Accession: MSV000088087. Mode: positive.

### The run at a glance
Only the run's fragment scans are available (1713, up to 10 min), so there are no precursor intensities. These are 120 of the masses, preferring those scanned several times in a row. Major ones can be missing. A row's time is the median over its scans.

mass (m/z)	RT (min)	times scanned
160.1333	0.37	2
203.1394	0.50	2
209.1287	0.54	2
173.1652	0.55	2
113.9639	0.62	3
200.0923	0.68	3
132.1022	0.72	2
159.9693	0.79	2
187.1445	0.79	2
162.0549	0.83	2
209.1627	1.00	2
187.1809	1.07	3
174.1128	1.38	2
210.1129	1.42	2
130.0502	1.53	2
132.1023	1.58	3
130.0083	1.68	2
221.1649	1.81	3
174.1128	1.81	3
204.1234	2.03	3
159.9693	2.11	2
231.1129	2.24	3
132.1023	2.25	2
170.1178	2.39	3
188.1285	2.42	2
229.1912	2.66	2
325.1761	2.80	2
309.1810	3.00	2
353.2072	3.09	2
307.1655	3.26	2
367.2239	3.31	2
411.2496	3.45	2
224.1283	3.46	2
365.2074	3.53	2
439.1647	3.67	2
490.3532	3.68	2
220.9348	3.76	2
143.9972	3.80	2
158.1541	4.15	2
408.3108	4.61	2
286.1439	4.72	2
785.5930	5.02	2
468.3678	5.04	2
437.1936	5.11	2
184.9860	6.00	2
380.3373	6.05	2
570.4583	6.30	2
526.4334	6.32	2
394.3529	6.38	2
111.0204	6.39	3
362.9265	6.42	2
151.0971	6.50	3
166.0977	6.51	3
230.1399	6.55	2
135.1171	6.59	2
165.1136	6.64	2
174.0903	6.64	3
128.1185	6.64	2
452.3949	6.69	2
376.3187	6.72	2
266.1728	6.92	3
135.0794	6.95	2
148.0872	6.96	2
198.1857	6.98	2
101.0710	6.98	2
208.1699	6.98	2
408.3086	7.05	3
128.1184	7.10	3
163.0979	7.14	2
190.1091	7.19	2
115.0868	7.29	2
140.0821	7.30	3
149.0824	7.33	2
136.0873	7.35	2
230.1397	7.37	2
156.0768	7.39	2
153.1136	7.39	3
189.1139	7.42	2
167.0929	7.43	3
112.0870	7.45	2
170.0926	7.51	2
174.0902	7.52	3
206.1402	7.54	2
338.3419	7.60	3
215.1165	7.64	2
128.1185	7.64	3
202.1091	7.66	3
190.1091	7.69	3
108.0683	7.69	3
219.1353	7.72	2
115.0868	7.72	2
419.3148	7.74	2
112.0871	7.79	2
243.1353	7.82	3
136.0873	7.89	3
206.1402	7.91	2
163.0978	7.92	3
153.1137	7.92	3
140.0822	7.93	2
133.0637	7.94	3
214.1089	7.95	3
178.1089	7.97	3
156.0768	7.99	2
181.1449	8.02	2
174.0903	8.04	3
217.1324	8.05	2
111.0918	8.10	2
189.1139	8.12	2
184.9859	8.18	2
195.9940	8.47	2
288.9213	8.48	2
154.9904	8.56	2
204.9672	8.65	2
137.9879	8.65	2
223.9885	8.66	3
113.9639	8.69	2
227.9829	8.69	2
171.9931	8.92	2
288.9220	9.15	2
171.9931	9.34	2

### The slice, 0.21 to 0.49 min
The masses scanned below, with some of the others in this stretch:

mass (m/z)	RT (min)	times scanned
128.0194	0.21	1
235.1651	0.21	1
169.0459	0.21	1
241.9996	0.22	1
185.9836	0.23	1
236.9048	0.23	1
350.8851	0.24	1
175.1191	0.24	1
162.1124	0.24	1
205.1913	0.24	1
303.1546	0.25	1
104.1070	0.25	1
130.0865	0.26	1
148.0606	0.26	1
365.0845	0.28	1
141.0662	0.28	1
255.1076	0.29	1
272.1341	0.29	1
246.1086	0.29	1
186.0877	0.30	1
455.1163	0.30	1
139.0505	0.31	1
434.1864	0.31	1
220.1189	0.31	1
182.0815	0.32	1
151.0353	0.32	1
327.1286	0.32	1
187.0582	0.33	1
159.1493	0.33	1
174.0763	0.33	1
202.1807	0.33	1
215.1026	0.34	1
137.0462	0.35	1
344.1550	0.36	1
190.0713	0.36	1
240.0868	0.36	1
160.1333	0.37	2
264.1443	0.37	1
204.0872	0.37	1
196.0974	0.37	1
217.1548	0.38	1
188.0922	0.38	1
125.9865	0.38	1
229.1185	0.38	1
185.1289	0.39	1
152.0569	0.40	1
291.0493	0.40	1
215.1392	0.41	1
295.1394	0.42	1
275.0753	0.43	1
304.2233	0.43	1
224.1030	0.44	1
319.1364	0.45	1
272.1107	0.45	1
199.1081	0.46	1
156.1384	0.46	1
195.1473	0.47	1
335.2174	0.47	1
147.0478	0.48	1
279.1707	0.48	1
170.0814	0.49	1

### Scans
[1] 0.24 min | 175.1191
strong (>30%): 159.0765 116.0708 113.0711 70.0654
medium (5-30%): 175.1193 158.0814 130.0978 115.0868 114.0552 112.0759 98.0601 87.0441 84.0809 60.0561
[M+H]+ of C6H14N4O2, probably Arginine, NC(N)=NCCCC(N)C(=O)O.
Peaks: m/z 175.1193 precursor; m/z 130.0978 C5H12N3O+ (CH3NO lost); m/z 116.0708 C5H10NO2+ (piece *CCCC(N)C(=O)O); m/z 115.0868 C5H11N2O+ (CH4N2O lost); m/z 114.0552 C5H8NO2+ (CH7N3 lost); m/z 113.0711 C5H9N2O+ (CH6N2O lost); m/z 98.0601 C5H8NO+ (CH7N3O lost); m/z 87.0441 C4H7O2+ (C2H8N4 lost); m/z 84.0809 C5H10N+ (CH5N3O2 lost); m/z 70.0654 C4H8N+ (C2H7N3O2 lost)
Candidates for C6H14N4O2 [M+H]+, with the chance of each: Arginine, NC(N)=NCCCC(N)C(=O)O: 0.89; other: 0.11

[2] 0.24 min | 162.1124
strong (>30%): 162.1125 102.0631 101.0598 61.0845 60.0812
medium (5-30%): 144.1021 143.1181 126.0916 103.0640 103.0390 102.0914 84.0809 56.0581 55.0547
Ion formula C7H16NO3+; adduct and structure open.
Peaks: m/z 162.1125 precursor; m/z 144.1021 C7H14NO2+ (H2O lost); m/z 126.0916 C7H12NO+ (2 H2O lost); m/z 103.0390 C4H7O3+ (C3H9N lost); m/z 102.0914 C5H12NO+ (C2H4O2 lost); m/z 101.0598 C5H9O2+ (C2H7NO lost); m/z 84.0809 C5H10N+ (C2H6O3 lost); m/z 60.0812 C3H10N+ (C4H6O3 lost); m/z 55.0547 C4H7+ (C3H9NO3 lost)

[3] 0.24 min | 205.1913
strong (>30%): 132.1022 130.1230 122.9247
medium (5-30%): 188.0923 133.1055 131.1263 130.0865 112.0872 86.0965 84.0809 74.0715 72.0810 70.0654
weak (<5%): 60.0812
Tentative composition C10H25N2O2+. This spectrum alone may not be enough to confirm it.
Peaks: m/z 132.1022 C6H14NO2+ (C4H11N lost); m/z 130.1230 C7H16NO+ (C3H9NO lost); m/z 86.0965 C5H12N+ (C5H13NO2 lost); m/z 84.0809 C5H10N+; m/z 72.0810 C4H10N+ (C6H15NO2 lost); m/z 70.0654 C4H8N+; m/z 60.0812 C3H10N+ (C7H15NO2 lost)
Candidates for C10H24N2O2 [M+H]+, with the chance of each: 3-[4-(3-hydroxypropylamino)butylamino]propan-1-ol, OCCCNCCCCNCCCO: 0.47; other: 0.53

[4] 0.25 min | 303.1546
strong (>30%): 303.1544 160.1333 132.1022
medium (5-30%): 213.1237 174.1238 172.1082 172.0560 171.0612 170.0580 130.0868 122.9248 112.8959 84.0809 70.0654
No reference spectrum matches. Candidate ion formulas, none certain: C13H23N2O6+ 0.44. By mass alone: 174.1238 C7H16N3O2+, 172.1082 C7H14N3O2+, 160.1333 C8H18NO2+, 132.1022 C6H14NO2+, 130.0868 C6H12NO2+, 84.0809 C5H10N+, 70.0654 C4H8N+. Often a marker: 84.0809 (lysine or pipecolate immonium), 70.0654 (proline immonium); isomers are possible.

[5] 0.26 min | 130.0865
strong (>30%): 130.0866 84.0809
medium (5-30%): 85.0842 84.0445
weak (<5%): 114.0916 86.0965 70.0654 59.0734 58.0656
[M+H]+ of C6H11NO2; best candidate, uncertain: Pipecolic acid, O=C(O)C1CCCCN1. Class: Carboxylic acids and derivatives.
Peaks: m/z 130.0866 precursor; m/z 84.0809 C5H10N+ (CH2O2 lost); m/z 84.0445 C4H6NO+ (C2H6O lost); m/z 70.0654 C4H8N+ (C2H4O2 lost)
Candidates for C6H11NO2 [M+H]+, with the chance of each: Pipecolic acid, O=C(O)C1CCCCN1: 0.69; other: 0.31

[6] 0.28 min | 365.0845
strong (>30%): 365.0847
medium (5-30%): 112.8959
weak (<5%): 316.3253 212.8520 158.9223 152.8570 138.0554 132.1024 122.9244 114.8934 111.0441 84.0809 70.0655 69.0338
Ion formula C12H22KO10+; adduct and structure open. Another ion of the same compound would help confirm this.

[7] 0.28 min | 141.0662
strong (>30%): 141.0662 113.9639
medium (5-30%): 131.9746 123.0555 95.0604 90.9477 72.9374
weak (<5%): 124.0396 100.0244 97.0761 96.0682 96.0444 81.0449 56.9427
Tentative composition C6H9N2O2+.

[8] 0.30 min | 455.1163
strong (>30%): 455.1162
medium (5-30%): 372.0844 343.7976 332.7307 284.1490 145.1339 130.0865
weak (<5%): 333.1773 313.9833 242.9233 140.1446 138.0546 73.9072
Ion formula C15H28KO13+; adduct and structure open. Another ion of the same compound would help confirm this.

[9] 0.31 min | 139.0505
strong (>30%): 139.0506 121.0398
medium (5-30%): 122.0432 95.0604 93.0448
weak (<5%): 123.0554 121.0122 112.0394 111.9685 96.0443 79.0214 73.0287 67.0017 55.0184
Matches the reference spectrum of Urocanic acid. Formula C6H6N2O2, ion [M+H]+, structure O=C(O)C=Cc1c[nH]cn1.
Peaks: m/z 139.0506 precursor; m/z 121.0398 C6H5N2O+ (H2O lost); m/z 95.0604 C5H7N2+ (CO2 lost); m/z 93.0448 C5H5N2+ (CH2O2 lost)

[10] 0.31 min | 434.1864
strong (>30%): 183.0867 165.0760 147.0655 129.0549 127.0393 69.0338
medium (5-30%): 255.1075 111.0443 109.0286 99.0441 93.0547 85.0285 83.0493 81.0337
C15H32NO13+; most likely C15H28O13 as [M+NH4]+. No structure assigned.
Peaks: m/z 255.1075 C9H19O8+ (C6H13NO5 lost); m/z 183.0867 C6H15O6+; m/z 165.0760 C6H13O5+; m/z 147.0655 C6H11O4+; m/z 129.0549 C6H9O3+; m/z 127.0393 C6H7O3+; m/z 111.0443 C6H7O2+; m/z 109.0286 C6H5O2+; m/z 99.0441 C5H7O2+; m/z 93.0547 C3H9O3+; m/z 85.0285 C4H5O2+; m/z 83.0493 C5H7O+; m/z 81.0337 C5H5O+; m/z 69.0338 C4H5O+

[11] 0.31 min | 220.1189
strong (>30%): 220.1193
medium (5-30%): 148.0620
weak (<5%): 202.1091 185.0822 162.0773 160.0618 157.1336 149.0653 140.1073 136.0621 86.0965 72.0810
[M+H]+ of C10H13N5O: Zeatin, CC(=CCNc1nc[nH]c2ncnc1-2)CO. Class: Imidazopyrimidines.
Peaks: m/z 220.1193 precursor; m/z 202.1091 C10H12N5+ (H2O lost); m/z 185.0822 C10H9N4+ (H2O + NH3 lost); m/z 160.0618 C7H6N5+ (C3H8O lost); m/z 148.0620 C6H6N5+ (piece *CNc1nc[nH]c2ncnc1-2); m/z 136.0621 C5H6N5+ protonated adenine; m/z 72.0810 C4H10N+ (C6H4N4O lost)
Candidates for C10H13N5O [M+H]+, with the chance of each: Zeatin, CC(=CCNc1nc[nH]c2ncnc1-2)CO: 0.90; other: 0.10

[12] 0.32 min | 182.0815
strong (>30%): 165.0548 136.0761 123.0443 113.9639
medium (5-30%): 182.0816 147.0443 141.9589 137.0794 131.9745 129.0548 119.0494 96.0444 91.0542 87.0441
[M+H]+ of C9H11NO3; best candidate, uncertain: Tyrosine, NC(Cc1ccc(O)cc1)C(=O)O.
Peaks: m/z 182.0816 precursor; m/z 165.0548 C9H9O3+ (NH3 lost); m/z 147.0443 C9H7O2+ (H2O + NH3 lost); m/z 136.0761 C8H10NO+ (CH2O2 lost); m/z 129.0548 C6H9O3+ (C3H3N lost); m/z 123.0443 C7H7O2+ (C2H5NO lost); m/z 119.0494 C8H7O+ (CH5NO2 lost); m/z 96.0444 C5H6NO+ (C4H6O2 lost); m/z 91.0542 C7H7+ (C2H5NO3 lost); m/z 87.0441 C4H7O2+ (C5H5NO lost)
Candidates for C9H11NO3 [M+H]+, with the chance of each: Tyrosine, NC(Cc1ccc(O)cc1)C(=O)O: 0.68; other: 0.32

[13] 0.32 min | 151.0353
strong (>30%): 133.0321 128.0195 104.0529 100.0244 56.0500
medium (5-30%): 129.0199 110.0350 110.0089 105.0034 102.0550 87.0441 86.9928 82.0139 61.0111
Probably not a sample metabolite as such: magnesium adduct ion, MgC5H7N2O2+. This scan alone may not settle the call.

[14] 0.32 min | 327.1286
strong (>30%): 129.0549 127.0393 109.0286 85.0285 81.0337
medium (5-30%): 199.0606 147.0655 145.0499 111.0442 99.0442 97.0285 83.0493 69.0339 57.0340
Ion formula C12H23O10+; adduct and structure open.
Peaks: m/z 199.0606 C9H11O5+; m/z 147.0655 C6H11O4+ (C6H12O6 lost); m/z 145.0499 C6H9O4+ (C6H14O6 lost); m/z 129.0549 C6H9O3+ (C6H14O7 lost); m/z 127.0393 C6H7O3+; m/z 111.0442 C6H7O2+; m/z 109.0286 C6H5O2+; m/z 99.0442 C5H7O2+; m/z 97.0285 C5H5O2+; m/z 85.0285 C4H5O2+; m/z 83.0493 C5H7O+; m/z 81.0337 C5H5O+; m/z 69.0339 C4H5O+; m/z 57.0340 C3H5O+
Candidates for C12H24O11 [M+H-H2O]+, with the chance of each: maltitol, OCC(O)C(O)C(OC1OC(CO)C(O)C(O)C1O)C(O)CO: 0.28; alpha-Galf-(1->2)-Gal-OH, OCC(O)C(O)C(O)C(CO)OC1OC(C(O)CO)C(O)C1O: 0.03; other: 0.69

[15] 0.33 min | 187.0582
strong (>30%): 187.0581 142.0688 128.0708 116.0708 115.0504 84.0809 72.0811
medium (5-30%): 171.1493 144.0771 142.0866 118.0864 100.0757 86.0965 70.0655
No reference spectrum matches. No formula scored well. By mass alone: 115.0504 C4H7N2O2+.

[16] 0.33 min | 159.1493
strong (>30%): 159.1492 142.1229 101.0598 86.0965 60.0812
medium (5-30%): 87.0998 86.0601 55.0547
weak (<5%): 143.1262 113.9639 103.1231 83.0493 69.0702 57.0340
C8H18N2O, seen as [M+H]+. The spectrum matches C3:0 Cadaverine, CCC(=O)NCCCCCN (MSI level 2).
Peaks: m/z 159.1492 precursor; m/z 142.1229 C8H16NO+ (NH3 lost); m/z 103.1231 C5H15N2+ (piece *NCCCCCN); m/z 86.0965 C5H12N+ (piece *CCCCCN); m/z 86.0601 C4H8NO+ (piece *CNC(=O)CC); m/z 83.0493 C5H7O+; m/z 69.0702 C5H9+ (C3H10N2O lost); m/z 60.0812 C3H10N+ (C5H9NO lost); m/z 57.0340 C3H5O+ (C5H14N2 lost); m/z 55.0547 C4H7+ (C4H12N2O lost)

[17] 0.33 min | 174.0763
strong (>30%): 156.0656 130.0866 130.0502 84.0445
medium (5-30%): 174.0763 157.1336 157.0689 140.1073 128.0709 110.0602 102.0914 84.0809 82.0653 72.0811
C7H12NO4+; most likely C7H11NO4 as [M+H]+. No structure assigned.
Peaks: m/z 174.0763 precursor; m/z 156.0656 C7H10NO3+ (H2O lost); m/z 130.0866 C6H12NO2+ (CO2 lost); m/z 130.0502 C5H8NO3+ (C2H4O lost); m/z 128.0709 C6H10NO2+ (CH2O2 lost); m/z 110.0602 C6H8NO+ (CH2O2 + H2O lost); m/z 102.0914 C5H12NO+ (C2O3 lost); m/z 84.0809 C5H10N+ (C2H2O4 lost); m/z 84.0445 C4H6NO+ (C3H6O3 lost); m/z 82.0653 C5H8N+ (C2H4O4 lost); m/z 72.0811 C4H10N+ (C3H2O4 lost)

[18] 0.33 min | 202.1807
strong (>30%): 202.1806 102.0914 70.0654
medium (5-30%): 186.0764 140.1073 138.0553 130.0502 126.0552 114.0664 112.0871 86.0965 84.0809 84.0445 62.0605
C11H24NO2+; most likely C11H23NO2 as [M+H]+. No structure assigned. This scan alone may not settle the call.
Peaks: m/z 202.1806 precursor; m/z 140.1073 C8H14NO+; m/z 102.0914 C5H12NO+ (C6H12O lost); m/z 86.0965 C5H12N+ (C6H12O2 lost); m/z 84.0809 C5H10N+ (C6H14O2 lost); m/z 84.0445 C4H6NO+; m/z 70.0654 C4H8N+ (C7H16O2 lost); m/z 62.0605 C2H8NO+ (C9H16O lost)
Candidates for C11H23NO2 [M+H]+, with the chance of each: 4-Hydroxy-1-(2-hydroxyethyl)-2,2,6,6-tetramethylpiperidine, CC1(C)CC(O)CC(C)(C)N1CCO: 0.21; other: 0.79

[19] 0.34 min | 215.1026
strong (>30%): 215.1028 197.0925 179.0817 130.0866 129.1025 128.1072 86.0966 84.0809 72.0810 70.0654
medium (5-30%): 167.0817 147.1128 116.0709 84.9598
C9H15N2O4+; most likely C9H14N2O4 as [M+H]+. No structure assigned.
Peaks: m/z 215.1028 precursor; m/z 197.0925 C9H13N2O3+ (H2O lost); m/z 179.0817 C9H11N2O2+ (2 H2O lost); m/z 167.0817 C8H11N2O2+ (CH4O2 lost); m/z 130.0866 C6H12NO2+ (C3H3NO2 lost); m/z 129.1025 C6H13N2O+ (C3H2O3 lost); m/z 128.1072 C7H14NO+ (C2HNO3 lost); m/z 116.0709 C5H10NO2+ (C4H5NO2 lost); m/z 86.0966 C5H12N+ (C4H3NO4 lost); m/z 84.0809 C5H10N+ (C4H5NO4 lost); m/z 72.0810 C4H10N+ (C5H5NO4 lost); m/z 70.0654 C4H8N+ (C5H7NO4 lost)
Candidates for C9H14N2O4 [M+H]+, with the chance of each: 1-(5-methylpyrazin-2-yl)butane-1,2,3,4-tetrol, Cc1cnc(C(O)C(O)C(O)CO)cn1: 0.06; 1-(6-methylpyrazin-2-yl)butane-1,2,3,4-tetrol, Cc1cncc(C(O)C(O)C(O)CO)n1: 0.04; other: 0.90

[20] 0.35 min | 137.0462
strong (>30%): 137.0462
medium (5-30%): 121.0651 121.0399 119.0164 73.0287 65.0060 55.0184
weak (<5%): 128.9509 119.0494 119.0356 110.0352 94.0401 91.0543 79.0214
C5H5N4O+; most likely C5H4N4O as [M+H]+. No structure assigned.

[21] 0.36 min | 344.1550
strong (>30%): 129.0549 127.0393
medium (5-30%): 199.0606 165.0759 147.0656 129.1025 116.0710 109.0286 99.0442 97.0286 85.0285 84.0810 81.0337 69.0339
C12H26NO10+; most likely C12H22O10 as [M+NH4]+. No structure assigned.
Peaks: m/z 199.0606 C9H11O5+; m/z 165.0759 C6H13O5+ (C6H13NO5 lost); m/z 147.0656 C6H11O4+ (C6H15NO6 lost); m/z 129.0549 C6H9O3+; m/z 127.0393 C6H7O3+; m/z 109.0286 C6H5O2+; m/z 99.0442 C5H7O2+; m/z 97.0286 C5H5O2+; m/z 85.0285 C4H5O2+; m/z 81.0337 C5H5O+; m/z 69.0339 C4H5O+

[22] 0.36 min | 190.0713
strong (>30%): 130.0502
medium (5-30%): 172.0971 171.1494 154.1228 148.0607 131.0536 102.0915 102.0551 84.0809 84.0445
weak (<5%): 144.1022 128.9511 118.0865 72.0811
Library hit: N-acetyl-dl-glutamic acid; C7H11NO5; [M+H]+; CC(=O)NC(CCC(=O)O)C(=O)O. Compound class: Carboxylic acids and derivatives.
Peaks: m/z 148.0607 C5H10NO4+ (C2H2O lost); m/z 130.0502 C5H8NO3+ (piece *CC(NC(C)=O)C(=O)O); m/z 118.0865 C5H12NO2+ (C2O3 lost); m/z 102.0551 C4H8NO2+ (C3H4O3 lost); m/z 84.0809 C5H10N+ (C2H2O5 lost); m/z 84.0445 C4H6NO+ (C3H6O4 lost); m/z 72.0811 C4H10N+ (C3H2O5 lost)

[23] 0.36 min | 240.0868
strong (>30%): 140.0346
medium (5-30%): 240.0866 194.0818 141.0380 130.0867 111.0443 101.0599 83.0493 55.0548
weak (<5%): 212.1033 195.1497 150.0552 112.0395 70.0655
C11H14NO5+; most likely C11H13NO5 as [M+H]+. No structure assigned. Class: Pyridines and derivatives.
Peaks: m/z 240.0866 precursor; m/z 194.0818 C10H12NO3+ (CH2O2 lost); m/z 150.0552 C8H8NO2+ (C3H6O3 lost); m/z 140.0346 C6H6NO3+ (C5H8O2 lost); m/z 111.0443 C6H7O2+ (C5H7NO3 lost); m/z 101.0599 C5H9O2+ (C6H5NO3 lost); m/z 83.0493 C5H7O+ (C6H7NO4 lost); m/z 70.0655 C4H8N+ (C7H6O5 lost); m/z 55.0548 C4H7+ (C7H7NO5 lost)

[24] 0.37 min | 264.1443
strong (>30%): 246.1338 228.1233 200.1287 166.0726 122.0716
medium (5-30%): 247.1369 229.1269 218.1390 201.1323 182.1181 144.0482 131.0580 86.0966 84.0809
C11H22NO6+; most likely C11H21NO6 as [M+H]+. No structure assigned. Class: Carboxylic acids and derivatives.
Peaks: m/z 246.1338 C11H20NO5+ (H2O lost); m/z 228.1233 C11H18NO4+ (2 H2O lost); m/z 218.1390 C10H20NO4+ (CH2O2 lost); m/z 200.1287 C10H18NO3+ (CH2O2 + H2O lost); m/z 182.1181 C10H16NO2+; m/z 86.0966 C5H12N+ (C6H10O6 lost); m/z 84.0809 C5H10N+ (C6H12O6 lost)
Candidates for C11H21NO6 [M+H]+, with the chance of each: CC(C)CC(NCC(=O)C(O)C(O)CO)C(=O)O: 0.19; CC(C)CC(NCC1(O)OCC(O)C1O)C(=O)O (in silico): 0.06; other: 0.75

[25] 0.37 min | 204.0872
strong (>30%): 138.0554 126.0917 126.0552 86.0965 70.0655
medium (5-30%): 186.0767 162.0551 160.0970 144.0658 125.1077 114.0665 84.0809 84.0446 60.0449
Ion formula C8H14NO5+; adduct and structure open.
Peaks: m/z 186.0767 C8H12NO4+ (H2O lost); m/z 160.0970 C7H14NO3+ (CO2 lost); m/z 144.0658 C6H10NO3+ (C2H4O2 lost); m/z 138.0554 C7H8NO2+; m/z 126.0917 C7H12NO+ (CH2O4 lost); m/z 126.0552 C6H8NO2+ (C2H6O3 lost); m/z 86.0965 C5H12N+ (C3H2O5 lost); m/z 84.0809 C5H10N+ (C3H4O5 lost); m/z 84.0446 C4H6NO+ (C4H8O4 lost); m/z 70.0655 C4H8N+ (C4H6O5 lost); m/z 60.0449 C2H6NO+ (C6H8O4 lost)
Candidates, with the chance of each: CC(=O)NC1C2OCC(O2)C(O)C1O as [M+H]+: 0.09; N-acetylglucosamine, CC(=O)NC1C(O)OC(CO)C(O)C1O as [M+H-H2O]+: 0.08; other: 0.83

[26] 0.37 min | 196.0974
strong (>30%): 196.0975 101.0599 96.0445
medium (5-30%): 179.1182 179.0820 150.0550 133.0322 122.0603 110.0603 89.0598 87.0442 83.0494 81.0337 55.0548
C10H14NO3+; most likely C10H13NO3 as [M+H]+. No structure assigned.
Peaks: m/z 196.0975 precursor; m/z 150.0550 C8H8NO2+ (C2H6O lost); m/z 122.0603 C7H8NO+ (C3H6O2 lost); m/z 110.0603 C6H8NO+ (C4H6O2 lost); m/z 101.0599 C5H9O2+ (C5H5NO lost); m/z 96.0445 C5H6NO+ (C5H8O2 lost); m/z 89.0598 C4H9O2+ (C6H5NO lost); m/z 87.0442 C4H7O2+ (C6H7NO lost); m/z 83.0494 C5H7O+ (C5H7NO2 lost); m/z 81.0337 C5H5O+ (C5H9NO2 lost); m/z 55.0548 C4H7+ (C6H7NO3 lost)

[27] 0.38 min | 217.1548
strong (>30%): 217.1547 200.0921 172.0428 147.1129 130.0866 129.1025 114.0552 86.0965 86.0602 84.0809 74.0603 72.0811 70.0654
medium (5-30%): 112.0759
C10H21N2O3+; most likely C10H20N2O3 as [M+H]+. No structure assigned. Class: Carboxylic acids and derivatives.
Peaks: m/z 217.1547 precursor; m/z 147.1129 C6H15N2O2+ (C4H6O lost); m/z 130.0866 C6H12NO2+ (C4H9NO lost); m/z 129.1025 C6H13N2O+ (C4H8O2 lost); m/z 114.0552 C5H8NO2+ (C5H13NO lost); m/z 112.0759 C6H10NO+ (C4H11NO2 lost); m/z 86.0965 C5H12N+ (C5H9NO3 lost); m/z 86.0602 C4H8NO+ (C6H13NO2 lost); m/z 84.0809 C5H10N+ (C5H11NO3 lost); m/z 74.0603 C3H8NO+ (C7H13NO2 lost); m/z 72.0811 C4H10N+ (C6H11NO3 lost); m/z 70.0654 C4H8N+ (C6H13NO3 lost)

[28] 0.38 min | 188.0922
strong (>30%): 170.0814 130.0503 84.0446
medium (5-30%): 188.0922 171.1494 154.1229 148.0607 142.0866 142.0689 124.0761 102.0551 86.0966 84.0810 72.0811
Ion formula C8H14NO4+; adduct and structure open.
Peaks: m/z 188.0922 precursor; m/z 170.0814 C8H12NO3+ (H2O lost); m/z 148.0607 C5H10NO4+ (C3H4 lost); m/z 142.0866 C7H12NO2+ (CH2O2 lost); m/z 130.0503 C5H8NO3+ (C3H6O lost); m/z 124.0761 C7H10NO+ (CH2O2 + H2O lost); m/z 102.0551 C4H8NO2+ (C4H6O2 lost); m/z 86.0966 C5H12N+ (C3H2O4 lost); m/z 84.0810 C5H10N+ (C3H4O4 lost); m/z 84.0446 C4H6NO+ (C4H8O3 lost); m/z 72.0811 C4H10N+ (C4H4O4 lost)

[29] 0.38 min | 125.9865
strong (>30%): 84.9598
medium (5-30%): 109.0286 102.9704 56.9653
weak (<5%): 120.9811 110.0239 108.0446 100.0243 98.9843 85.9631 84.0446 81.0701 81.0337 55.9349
Probably not a sample metabolite as such: calcium adduct ion, CaC3H4NO2+.

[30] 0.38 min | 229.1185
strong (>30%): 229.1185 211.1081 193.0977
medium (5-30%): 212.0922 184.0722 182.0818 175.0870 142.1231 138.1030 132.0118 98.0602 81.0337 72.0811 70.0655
Ion formula C10H17N2O4+; adduct and structure open.
Peaks: m/z 229.1185 precursor; m/z 212.0922 C10H14NO4+ (NH3 lost); m/z 211.1081 C10H15N2O3+ (H2O lost); m/z 193.0977 C10H13N2O2+ (2 H2O lost); m/z 182.0818 C9H12NO3+ (CH5NO lost); m/z 175.0870 C10H11N2O+ (3 H2O lost); m/z 142.1231 C8H16NO+ (C2HNO3 lost); m/z 98.0602 C5H8NO+ (C5H9NO3 lost); m/z 81.0337 C5H5O+ (C5H12N2O3 lost); m/z 72.0811 C4H10N+ (C6H7NO4 lost); m/z 70.0655 C4H8N+ (C6H9NO4 lost)

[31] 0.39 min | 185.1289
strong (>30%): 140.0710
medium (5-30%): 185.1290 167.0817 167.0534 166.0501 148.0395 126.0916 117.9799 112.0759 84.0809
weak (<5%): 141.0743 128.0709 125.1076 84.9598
C9H17N2O2+; most likely C9H16N2O2 as [M+H]+. No structure assigned.
Peaks: m/z 185.1290 precursor; m/z 140.0710 C7H10NO2+ (C2H7N lost); m/z 126.0916 C7H12NO+ (C2H5NO lost); m/z 125.1076 C7H13N2+ (C2H4O2 lost); m/z 112.0759 C6H10NO+ (C3H7NO lost); m/z 84.0809 C5H10N+ (C4H7NO2 lost)
Candidates for C9H16N2O2 [M+H]+, with the chance of each: CC(=O)NCCCCCNC=C=O (in silico): 0.10; N-(4-acetamidobutyl)prop-2-enamide, C=CC(=O)NCCCCNC(C)=O (in silico): 0.05; other: 0.85

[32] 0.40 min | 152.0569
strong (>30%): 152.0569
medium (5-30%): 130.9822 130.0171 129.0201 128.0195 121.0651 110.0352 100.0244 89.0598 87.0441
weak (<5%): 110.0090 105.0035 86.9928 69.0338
Tentative composition C5H6N5O+.

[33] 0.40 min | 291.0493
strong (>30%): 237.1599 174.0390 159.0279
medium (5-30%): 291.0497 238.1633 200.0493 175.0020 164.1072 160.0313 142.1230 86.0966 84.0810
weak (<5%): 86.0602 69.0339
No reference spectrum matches. No formula scored well. By mass alone: 86.0966 C5H12N+, 84.0810 C5H10N+. Often a marker: 84.0810 (lysine or pipecolate immonium); isomers are possible.

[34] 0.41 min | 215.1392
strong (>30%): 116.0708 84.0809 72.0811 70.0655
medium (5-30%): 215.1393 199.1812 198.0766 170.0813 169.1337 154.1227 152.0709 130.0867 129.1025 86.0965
C10H19N2O3+; most likely C10H18N2O3 as [M+H]+. No structure assigned. Class: Carboxylic acids and derivatives. This scan alone may not settle the call.
Peaks: m/z 215.1393 precursor; m/z 170.0813 C8H12NO3+ (C2H7N lost); m/z 169.1337 C9H17N2O+ (CH2O2 lost); m/z 154.1227 C9H16NO+ (CH3NO2 lost); m/z 152.0709 C8H10NO2+; m/z 130.0867 C6H12NO2+ (C4H7NO lost); m/z 129.1025 C6H13N2O+ (C4H6O2 lost); m/z 116.0708 C5H10NO2+ (C5H9NO lost); m/z 86.0965 C5H12N+ (C5H7NO3 lost); m/z 84.0809 C5H10N+ (C5H9NO3 lost); m/z 72.0811 C4H10N+ (C6H9NO3 lost); m/z 70.0655 C4H8N+ (C6H11NO3 lost)

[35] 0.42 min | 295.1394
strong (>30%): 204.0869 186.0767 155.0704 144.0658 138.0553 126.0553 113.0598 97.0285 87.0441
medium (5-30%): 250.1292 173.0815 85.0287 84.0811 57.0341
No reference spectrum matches. No formula scored well. By mass alone: 144.0658 C6H10NO3+, 138.0553 C7H8NO2+, 126.0553 C6H8NO2+, 113.0598 C6H9O2+, 87.0441 C4H7O2+, 85.0287 C4H5O2+, 84.0811 C5H10N+, 57.0341 C3H5O+. Often a marker: 84.0811 (lysine or pipecolate immonium); isomers are possible.

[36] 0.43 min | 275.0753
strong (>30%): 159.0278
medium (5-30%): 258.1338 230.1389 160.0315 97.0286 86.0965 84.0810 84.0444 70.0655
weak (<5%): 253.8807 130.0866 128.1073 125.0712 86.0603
[M+Na]+ of C10H12N4O4; best candidate, uncertain: Deoxyinosine, O=c1[nH]cnc2c1ncn2C1CC(O)C(CO)O1.
Peaks: m/z 159.0278 C5H4N4NaO+ (C5H8O3 lost); m/z 125.0712 C6H9N2O+ (C4H3N2NaO3 lost); m/z 97.0286 C5H5O2+ (C5H7N4NaO2 lost); m/z 86.0603 C4H8NO+ (C6H4N3NaO3 lost); m/z 84.0810 C5H10N+ (C5H2N3NaO4 lost); m/z 84.0444 C4H6NO+ (C6H6N3NaO3 lost); m/z 70.0655 C4H8N+
Candidates for C10H12N4O4 [M+Na]+, with the chance of each: Deoxyinosine, O=c1[nH]cnc2c1ncn2C1CC(O)C(CO)O1: 0.56; other: 0.44

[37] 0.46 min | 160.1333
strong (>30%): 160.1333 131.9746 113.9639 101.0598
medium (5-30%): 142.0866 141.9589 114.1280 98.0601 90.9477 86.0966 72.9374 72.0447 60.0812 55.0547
Ion formula C8H18NO2+; adduct and structure open. Some main peaks are unassigned, so the spectrum may be mixed.

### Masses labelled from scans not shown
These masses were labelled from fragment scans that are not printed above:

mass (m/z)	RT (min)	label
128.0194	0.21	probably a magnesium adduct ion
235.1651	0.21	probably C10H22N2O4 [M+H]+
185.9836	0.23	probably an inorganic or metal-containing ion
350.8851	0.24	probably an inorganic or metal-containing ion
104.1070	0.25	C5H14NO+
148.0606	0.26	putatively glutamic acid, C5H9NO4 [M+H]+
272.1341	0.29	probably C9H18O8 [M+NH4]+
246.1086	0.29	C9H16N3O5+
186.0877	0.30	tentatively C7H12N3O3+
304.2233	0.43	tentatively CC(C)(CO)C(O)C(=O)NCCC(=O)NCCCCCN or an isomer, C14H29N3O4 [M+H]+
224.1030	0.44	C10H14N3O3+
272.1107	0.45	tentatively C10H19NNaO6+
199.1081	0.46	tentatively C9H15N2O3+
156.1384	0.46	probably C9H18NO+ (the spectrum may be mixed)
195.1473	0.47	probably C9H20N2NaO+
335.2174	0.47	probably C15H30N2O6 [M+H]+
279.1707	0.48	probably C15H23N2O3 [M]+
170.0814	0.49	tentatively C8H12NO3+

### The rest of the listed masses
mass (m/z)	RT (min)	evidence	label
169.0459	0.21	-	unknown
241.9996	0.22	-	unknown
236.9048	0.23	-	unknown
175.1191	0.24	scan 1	likely Arginine, C6H14N4O2 [M+H]+
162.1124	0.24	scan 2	C7H16NO3+
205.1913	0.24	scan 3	tentatively C10H25N2O2+
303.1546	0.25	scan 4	unknown
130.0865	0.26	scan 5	tentatively Pipecolic acid, C6H11NO2 [M+H]+
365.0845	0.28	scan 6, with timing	probably [M+K]+ of the molecule that gives 344.1550 (C12H22O10)
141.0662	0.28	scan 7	tentatively C6H9N2O2+
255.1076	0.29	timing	probably [M+H]+ of the molecule that gives 272.1341 (C9H18O8)
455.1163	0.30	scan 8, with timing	probably [M+K]+ of the molecule that gives 434.1864 (C15H28O13)
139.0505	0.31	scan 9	putatively Urocanic acid, C6H6N2O2 [M+H]+
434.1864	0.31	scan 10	probably C15H28O13 [M+NH4]+
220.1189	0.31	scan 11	Zeatin, C10H13N5O [M+H]+
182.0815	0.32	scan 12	tentatively Tyrosine, C9H11NO3 [M+H]+
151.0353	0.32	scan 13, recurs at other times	probably a magnesium adduct ion (perhaps background, or a peak's tail)
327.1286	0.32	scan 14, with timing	probably [M+H]+ of the molecule that gives 344.1550 (C12H22O10)
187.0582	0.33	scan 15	unknown
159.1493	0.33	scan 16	putatively C3:0 Cadaverine, C8H18N2O [M+H]+
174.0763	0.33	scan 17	probably C7H11NO4 [M+H]+
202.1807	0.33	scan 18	probably C11H23NO2 [M+H]+
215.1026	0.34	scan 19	probably C9H14N2O4 [M+H]+
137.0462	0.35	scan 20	probably C5H4N4O [M+H]+
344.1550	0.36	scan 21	probably C12H22O10 [M+NH4]+
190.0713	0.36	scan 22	putatively N-acetyl-dl-glutamic acid, C7H11NO5 [M+H]+
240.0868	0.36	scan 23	probably C11H13NO5 [M+H]+
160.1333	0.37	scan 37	probably C8H18NO2+ (the spectrum may be mixed)
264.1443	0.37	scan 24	probably C11H21NO6 [M+H]+
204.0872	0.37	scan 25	C8H14NO5+
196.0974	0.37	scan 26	probably C10H13NO3 [M+H]+
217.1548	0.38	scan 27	probably C10H20N2O3 [M+H]+
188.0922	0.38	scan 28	C8H14NO4+
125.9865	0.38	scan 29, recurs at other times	probably a calcium adduct ion (perhaps background, or a peak's tail)
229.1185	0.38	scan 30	C10H17N2O4+
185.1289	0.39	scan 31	probably C9H16N2O2 [M+H]+
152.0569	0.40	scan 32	tentatively C5H6N5O+
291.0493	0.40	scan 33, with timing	probably [M+K]+ of the molecule that gives 275.0753 (tentatively Deoxyinosine)
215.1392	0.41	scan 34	probably C10H18N2O3 [M+H]+
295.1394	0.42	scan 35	unknown
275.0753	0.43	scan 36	tentatively Deoxyinosine, C10H12N4O4 [M+Na]+
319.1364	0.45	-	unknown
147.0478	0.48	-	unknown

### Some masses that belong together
- At 0.29 min, 2 masses probably come from one molecule, C9H18O8: 272.1341 [M+NH4]+ and 255.1076 [M+H]+.
- At 0.31 min, 2 masses probably come from one molecule, C15H28O13: 434.1864 [M+NH4]+ and 455.1163 [M+K]+.
- At 0.36 min, 3 masses probably come from one molecule, C12H22O10: 344.1550 [M+NH4]+, 327.1286 [M+H]+ and 365.0845 [M+K]+.
- At 0.43 min, 2 masses probably come from one molecule, tentatively Deoxyinosine (C10H12N4O4): 275.0753 [M+Na]+ and 291.0493 [M+K]+.